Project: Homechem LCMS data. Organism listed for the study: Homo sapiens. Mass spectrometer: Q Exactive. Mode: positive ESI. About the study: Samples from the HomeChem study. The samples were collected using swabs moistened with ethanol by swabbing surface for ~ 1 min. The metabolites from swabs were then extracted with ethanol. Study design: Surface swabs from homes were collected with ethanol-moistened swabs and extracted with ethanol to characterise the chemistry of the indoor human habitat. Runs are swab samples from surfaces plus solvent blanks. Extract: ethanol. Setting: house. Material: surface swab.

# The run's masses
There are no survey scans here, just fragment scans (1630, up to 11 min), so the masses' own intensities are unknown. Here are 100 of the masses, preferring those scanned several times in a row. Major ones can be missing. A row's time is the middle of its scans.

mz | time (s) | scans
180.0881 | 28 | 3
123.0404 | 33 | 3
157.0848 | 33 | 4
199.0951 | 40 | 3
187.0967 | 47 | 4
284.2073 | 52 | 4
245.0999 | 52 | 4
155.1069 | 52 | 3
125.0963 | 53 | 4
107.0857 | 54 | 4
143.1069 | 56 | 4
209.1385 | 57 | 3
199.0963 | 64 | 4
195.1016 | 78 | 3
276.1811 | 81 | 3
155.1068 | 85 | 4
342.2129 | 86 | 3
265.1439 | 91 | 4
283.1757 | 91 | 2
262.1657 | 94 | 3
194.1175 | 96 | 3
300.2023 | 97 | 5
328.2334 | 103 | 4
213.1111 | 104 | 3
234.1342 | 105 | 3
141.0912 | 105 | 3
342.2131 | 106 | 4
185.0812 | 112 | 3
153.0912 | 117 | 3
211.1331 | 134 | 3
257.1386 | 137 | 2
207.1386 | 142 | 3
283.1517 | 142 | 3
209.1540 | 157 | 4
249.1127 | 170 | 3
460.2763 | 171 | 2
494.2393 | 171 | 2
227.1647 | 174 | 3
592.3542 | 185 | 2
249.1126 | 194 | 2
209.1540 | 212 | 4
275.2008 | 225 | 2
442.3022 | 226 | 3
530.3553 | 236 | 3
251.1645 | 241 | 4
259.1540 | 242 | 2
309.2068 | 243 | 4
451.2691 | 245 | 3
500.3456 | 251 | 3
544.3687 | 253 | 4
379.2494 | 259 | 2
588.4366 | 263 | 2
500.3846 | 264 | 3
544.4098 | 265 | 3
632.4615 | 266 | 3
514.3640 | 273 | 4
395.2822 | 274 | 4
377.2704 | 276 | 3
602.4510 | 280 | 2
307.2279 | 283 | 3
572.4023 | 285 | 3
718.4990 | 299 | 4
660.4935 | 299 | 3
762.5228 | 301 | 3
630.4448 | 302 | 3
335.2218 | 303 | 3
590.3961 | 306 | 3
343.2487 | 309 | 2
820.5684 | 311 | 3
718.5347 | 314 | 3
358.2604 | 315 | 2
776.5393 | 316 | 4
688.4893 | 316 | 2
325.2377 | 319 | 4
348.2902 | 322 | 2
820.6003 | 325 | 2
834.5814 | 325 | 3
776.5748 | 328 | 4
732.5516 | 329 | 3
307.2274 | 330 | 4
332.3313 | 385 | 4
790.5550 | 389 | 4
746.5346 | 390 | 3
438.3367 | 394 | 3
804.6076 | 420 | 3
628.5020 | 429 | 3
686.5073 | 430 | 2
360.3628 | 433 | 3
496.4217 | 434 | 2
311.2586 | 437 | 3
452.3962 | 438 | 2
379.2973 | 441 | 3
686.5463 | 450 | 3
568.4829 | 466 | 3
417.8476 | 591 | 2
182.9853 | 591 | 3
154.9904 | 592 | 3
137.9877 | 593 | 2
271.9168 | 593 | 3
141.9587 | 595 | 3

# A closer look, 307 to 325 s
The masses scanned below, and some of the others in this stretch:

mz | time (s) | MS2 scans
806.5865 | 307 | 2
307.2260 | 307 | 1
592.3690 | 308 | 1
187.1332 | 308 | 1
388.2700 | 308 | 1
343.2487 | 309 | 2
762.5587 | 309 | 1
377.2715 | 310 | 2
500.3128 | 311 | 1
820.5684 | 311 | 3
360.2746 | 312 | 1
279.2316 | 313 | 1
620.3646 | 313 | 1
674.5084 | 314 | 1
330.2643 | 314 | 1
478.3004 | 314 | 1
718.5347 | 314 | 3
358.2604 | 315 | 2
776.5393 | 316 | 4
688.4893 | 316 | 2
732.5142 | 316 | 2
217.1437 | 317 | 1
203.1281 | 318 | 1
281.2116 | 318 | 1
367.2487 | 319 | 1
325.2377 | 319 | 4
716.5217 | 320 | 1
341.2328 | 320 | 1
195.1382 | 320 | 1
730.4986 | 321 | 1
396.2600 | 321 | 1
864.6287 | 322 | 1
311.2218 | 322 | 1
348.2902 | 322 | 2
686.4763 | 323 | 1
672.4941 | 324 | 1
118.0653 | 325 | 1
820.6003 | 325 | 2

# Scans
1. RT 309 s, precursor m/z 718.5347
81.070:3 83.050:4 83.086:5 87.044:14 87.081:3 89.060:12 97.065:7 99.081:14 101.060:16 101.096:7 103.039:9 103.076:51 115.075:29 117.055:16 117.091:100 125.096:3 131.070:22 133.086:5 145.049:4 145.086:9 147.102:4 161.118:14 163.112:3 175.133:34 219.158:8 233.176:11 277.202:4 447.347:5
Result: Likely formula C35H72O13 ([M+NH4]+, ion C35H76NO13+). Confidence 0.88.
Ranked candidates for C35H72O13 [M+NH4]+:
  CC(O)COC(C)COC(C)COC(C)COC(C)COC(C)COC(C)COC(C)COC(C)COC(C)COC(C)COCCO (in silico) (13%)
  CC(CO)OCC(C)OCC(C)OCC(C)OCC(C)OCC(C)OCC(C)OCC(C)OCC(C)OCC(C)OCC(C)OCCO (in silico) (5%)
  something else (82%)

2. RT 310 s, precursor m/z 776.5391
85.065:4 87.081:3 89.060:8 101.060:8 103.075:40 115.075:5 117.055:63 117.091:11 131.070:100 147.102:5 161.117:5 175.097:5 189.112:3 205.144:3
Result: Tentative composition C37H78NO15+. Confidence 0.80.

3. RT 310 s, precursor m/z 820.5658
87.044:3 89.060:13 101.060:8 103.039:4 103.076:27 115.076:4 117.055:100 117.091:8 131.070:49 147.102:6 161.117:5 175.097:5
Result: Low-mass fragments fit 131.070 C6H11O3+, 117.055 C5H9O3+, 103.076 C5H11O2+, 101.060 C5H9O2+, 89.060 C4H9O2+.

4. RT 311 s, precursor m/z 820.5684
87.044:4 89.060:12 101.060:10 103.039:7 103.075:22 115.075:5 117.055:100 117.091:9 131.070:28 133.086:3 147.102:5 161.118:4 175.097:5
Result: Low-mass fragments fit 131.070 C6H11O3+, 117.055 C5H9O3+, 103.075 C5H11O2+, 101.060 C5H9O2+, 89.060 C4H9O2+.

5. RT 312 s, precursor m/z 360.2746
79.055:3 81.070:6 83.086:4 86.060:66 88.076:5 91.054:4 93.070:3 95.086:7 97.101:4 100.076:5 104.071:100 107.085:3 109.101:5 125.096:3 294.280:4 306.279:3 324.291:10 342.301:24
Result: Tentative composition C19H38NO5+. Confidence 0.58.

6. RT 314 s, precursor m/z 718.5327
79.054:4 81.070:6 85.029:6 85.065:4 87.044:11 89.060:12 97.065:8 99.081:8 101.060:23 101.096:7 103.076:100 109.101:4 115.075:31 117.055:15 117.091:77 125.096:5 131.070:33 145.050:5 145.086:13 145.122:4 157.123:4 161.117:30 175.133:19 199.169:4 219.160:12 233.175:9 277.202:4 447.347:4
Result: Likely formula C35H72O13 ([M+NH4]+, ion C35H76NO13+). Confidence 0.88.
Ranked candidates for C35H72O13 [M+NH4]+:
  CC(O)COC(C)COC(C)COC(C)COC(C)COC(C)COC(C)COC(C)COC(C)COC(C)COC(C)COCCO (in silico) (13%)
  CC(CO)OCC(C)OCC(C)OCC(C)OCC(C)OCC(C)OCC(C)OCC(C)OCC(C)OCC(C)OCC(C)OCCO (in silico) (5%)
  something else (82%)

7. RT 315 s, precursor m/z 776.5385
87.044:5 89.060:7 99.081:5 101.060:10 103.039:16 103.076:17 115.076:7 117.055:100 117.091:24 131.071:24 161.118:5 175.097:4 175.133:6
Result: Tentative composition C37H78NO15+. Confidence 0.80.

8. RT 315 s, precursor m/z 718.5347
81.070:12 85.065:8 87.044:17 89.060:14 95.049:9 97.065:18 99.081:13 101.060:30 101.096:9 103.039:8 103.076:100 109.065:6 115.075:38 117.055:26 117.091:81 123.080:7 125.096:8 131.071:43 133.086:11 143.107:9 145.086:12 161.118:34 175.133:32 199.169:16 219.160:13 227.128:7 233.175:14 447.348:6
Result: Likely formula C35H72O13 ([M+NH4]+, ion C35H76NO13+). Confidence 0.86.
Ranked candidates for C35H72O13 [M+NH4]+:
  CC(O)COC(C)COC(C)COC(C)COC(C)COC(C)COC(C)COC(C)COC(C)COC(C)COC(C)COCCO (in silico) (13%)
  CC(CO)OCC(C)OCC(C)OCC(C)OCC(C)OCC(C)OCC(C)OCC(C)OCC(C)OCC(C)OCC(C)OCCO (in silico) (5%)
  something else (82%)

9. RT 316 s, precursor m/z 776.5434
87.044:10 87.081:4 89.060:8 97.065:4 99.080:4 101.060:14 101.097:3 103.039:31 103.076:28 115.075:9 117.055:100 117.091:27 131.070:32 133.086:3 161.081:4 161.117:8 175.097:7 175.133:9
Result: Low-mass fragments fit 131.070 C6H11O3+, 117.091 C6H13O2+, 117.055 C5H9O3+, 103.076 C5H11O2+, 103.039 C4H7O3+.

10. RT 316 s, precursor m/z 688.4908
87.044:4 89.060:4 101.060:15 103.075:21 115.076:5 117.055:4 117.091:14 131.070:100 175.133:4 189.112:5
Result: Low-mass fragments fit 131.070 C6H11O3+, 117.091 C6H13O2+, 115.076 C6H11O2+, 103.075 C5H11O2+, 101.060 C5H9O2+. Formula candidates: C37H71NO8P+ 0.41; C39H66N3O7+ 0.17; C35H72NNaO8P+ 0.14.

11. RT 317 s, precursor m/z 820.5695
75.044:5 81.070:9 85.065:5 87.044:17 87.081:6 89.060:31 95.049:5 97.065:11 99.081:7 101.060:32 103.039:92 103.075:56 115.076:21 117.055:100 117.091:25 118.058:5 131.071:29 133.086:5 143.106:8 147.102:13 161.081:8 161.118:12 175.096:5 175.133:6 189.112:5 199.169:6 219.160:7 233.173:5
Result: Low-mass fragments fit 117.055 C5H9O3+, 103.075 C5H11O2+, 103.039 C4H7O3+, 101.060 C5H9O2+, 89.060 C4H9O2+.

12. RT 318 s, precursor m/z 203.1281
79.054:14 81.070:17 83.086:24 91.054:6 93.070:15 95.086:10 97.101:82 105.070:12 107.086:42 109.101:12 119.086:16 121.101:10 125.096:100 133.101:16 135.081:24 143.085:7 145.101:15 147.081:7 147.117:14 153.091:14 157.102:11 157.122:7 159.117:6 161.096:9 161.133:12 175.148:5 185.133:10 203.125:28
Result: Peaks explained: 135.081 C9H11O+, 125.096 C8H13O+, 107.086 C8H11+, 97.101 C7H13+, 83.086 C6H11+, 81.070 C6H9+. Likely formula C10H18O4 ([M+H]+, ion C10H19O4+). Confidence 0.98.
Ranked candidates for C10H18O4 [M+H]+:
  COC(=O)CCCCCCCC(=O)O (16%)
  Sebacic acid, O=C(O)CCCCCCCCC(=O)O (15%)
  something else (69%)

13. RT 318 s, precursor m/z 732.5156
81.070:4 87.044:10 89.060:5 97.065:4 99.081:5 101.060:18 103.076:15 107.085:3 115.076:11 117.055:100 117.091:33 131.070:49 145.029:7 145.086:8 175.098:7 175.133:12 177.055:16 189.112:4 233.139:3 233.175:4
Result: Low-mass fragments fit 131.070 C6H11O3+, 117.091 C6H13O2+, 117.055 C5H9O3+, 103.076 C5H11O2+, 101.060 C5H9O2+. Formula candidates: C41H70N3O8+ 0.09.

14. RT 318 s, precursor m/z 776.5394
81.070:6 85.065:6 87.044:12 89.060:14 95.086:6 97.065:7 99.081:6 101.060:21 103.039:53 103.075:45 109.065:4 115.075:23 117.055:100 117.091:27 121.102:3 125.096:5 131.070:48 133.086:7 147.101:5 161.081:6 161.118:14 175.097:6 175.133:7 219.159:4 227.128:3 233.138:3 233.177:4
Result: Fragments: 117.055 C5H9O3+, 103.039 C4H7O3+. Tentative composition C37H78NO15+. Confidence 0.80.

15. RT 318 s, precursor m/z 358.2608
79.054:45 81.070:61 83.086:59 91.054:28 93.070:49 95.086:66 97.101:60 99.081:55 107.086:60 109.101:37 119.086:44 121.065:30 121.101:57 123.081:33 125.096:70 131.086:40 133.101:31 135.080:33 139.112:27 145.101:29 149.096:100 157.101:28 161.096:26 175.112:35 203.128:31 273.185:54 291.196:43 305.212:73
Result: Low-mass fragments fit 149.096 C10H13O+, 125.096 C8H13O+, 97.101 C7H13+, 95.086 C7H11+, 81.070 C6H9+. Formula candidates: C19H36NO5+ 0.43. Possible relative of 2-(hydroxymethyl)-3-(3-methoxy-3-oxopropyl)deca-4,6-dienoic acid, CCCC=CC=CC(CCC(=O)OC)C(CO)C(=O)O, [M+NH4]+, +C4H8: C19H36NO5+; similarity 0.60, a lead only.

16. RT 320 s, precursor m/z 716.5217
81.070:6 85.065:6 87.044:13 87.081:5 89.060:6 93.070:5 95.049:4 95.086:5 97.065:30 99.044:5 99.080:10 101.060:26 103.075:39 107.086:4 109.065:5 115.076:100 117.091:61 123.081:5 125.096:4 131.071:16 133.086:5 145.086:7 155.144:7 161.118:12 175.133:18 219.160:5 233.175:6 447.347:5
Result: Low-mass fragments fit 117.091 C6H13O2+, 115.076 C6H11O2+, 103.075 C5H11O2+, 101.060 C5H9O2+, 97.065 C6H9O+. Formula candidates: C41H70N3O7+ 0.28; C39H75NO8P+ 0.25.

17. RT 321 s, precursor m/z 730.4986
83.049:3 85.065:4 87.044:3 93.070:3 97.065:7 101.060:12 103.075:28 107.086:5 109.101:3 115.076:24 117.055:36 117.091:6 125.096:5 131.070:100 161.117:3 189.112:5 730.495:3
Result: Low-mass fragments fit 131.070 C6H11O3+, 117.055 C5H9O3+, 115.076 C6H11O2+, 103.075 C5H11O2+, 101.060 C5H9O2+.

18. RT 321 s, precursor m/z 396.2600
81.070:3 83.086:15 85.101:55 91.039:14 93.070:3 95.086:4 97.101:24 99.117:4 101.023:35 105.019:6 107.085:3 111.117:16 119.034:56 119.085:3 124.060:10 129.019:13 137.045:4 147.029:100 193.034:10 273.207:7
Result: Likely formula C18H34O8 ([M+NH4]+, ion C18H38NO8+). Confidence 0.74.
Ranked candidates for C18H34O8 [M+NH4]+:
  6-dodecoxy-2,3,4,5-tetrahydroxy-6-oxohexanoic acid, CCCCCCCCCCCCOC(=O)C(O)C(O)C(O)C(O)C(=O)O (18%)
  dihexyl 2,3,4,5-tetrahydroxyhexanedioate, CCCCCCOC(=O)C(O)C(O)C(O)C(O)C(=O)OCCCCCC (13%)
  2,3-dihexoxy-4,5-dihydroxyhexanedioic acid, CCCCCCOC(C(=O)O)C(OCCCCCC)C(O)C(O)C(=O)O (7%)
  something else (62%)

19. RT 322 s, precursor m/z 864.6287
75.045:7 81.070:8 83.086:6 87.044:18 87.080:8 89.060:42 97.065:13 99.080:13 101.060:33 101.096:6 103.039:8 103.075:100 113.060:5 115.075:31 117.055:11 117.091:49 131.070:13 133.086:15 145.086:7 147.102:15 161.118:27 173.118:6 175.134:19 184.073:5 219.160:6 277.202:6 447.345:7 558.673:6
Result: Assigned ions: 117.091 C6H13O2+, 103.075 C5H11O2+, 89.060 C4H9O2+. Likely formula C42H86O16 ([M+NH4]+, ion C42H90NO16+). Confidence 0.77.

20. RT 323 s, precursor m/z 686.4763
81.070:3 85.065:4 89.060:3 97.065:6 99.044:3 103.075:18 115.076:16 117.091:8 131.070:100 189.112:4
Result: Formula candidates: C37H69NO8P+ 0.75. The first would be C37H68NO8P as [M+H]+. Under C37H69NO8P+: fragments: 131.070 C6H11O3+, 115.076 C6H11O2+, 103.075 C5H11O2+.

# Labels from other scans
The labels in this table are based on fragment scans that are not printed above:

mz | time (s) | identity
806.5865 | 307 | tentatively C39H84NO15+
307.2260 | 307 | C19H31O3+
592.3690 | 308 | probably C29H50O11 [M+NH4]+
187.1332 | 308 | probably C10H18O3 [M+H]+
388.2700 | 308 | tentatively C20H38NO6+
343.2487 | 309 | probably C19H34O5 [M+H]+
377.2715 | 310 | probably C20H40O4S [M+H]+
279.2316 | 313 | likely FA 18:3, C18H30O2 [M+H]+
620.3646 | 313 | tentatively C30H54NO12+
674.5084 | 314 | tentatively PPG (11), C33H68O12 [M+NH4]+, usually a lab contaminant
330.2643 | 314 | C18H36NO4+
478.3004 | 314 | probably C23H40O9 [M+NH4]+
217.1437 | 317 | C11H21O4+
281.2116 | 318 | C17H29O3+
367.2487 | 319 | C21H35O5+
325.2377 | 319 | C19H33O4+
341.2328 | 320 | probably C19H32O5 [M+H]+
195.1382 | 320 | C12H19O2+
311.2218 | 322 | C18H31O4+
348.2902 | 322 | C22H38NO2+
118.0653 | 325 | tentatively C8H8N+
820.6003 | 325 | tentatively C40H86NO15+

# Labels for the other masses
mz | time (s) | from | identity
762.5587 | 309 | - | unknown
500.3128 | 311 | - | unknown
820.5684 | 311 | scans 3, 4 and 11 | unknown
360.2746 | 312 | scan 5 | tentatively C19H38NO5+
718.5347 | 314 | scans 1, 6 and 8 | probably C35H72O13 [M+NH4]+
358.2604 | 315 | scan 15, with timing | probably [M+NH4]+ of the molecule that gives 341.2328 (C19H32O5)
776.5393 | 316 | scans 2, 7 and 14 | tentatively C37H78NO15+
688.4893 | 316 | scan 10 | unknown
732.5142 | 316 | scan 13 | unknown
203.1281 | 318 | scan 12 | probably C10H18O4 [M+H]+
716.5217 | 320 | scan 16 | unknown
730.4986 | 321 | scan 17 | unknown
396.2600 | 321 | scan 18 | probably C18H34O8 [M+NH4]+
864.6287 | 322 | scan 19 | probably C42H86O16 [M+NH4]+
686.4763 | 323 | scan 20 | unknown
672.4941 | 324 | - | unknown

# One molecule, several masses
- At 320 s, 2 masses probably come from one molecule, C19H32O5: 341.2328 [M+H]+ and 358.2604 [M+NH4]+.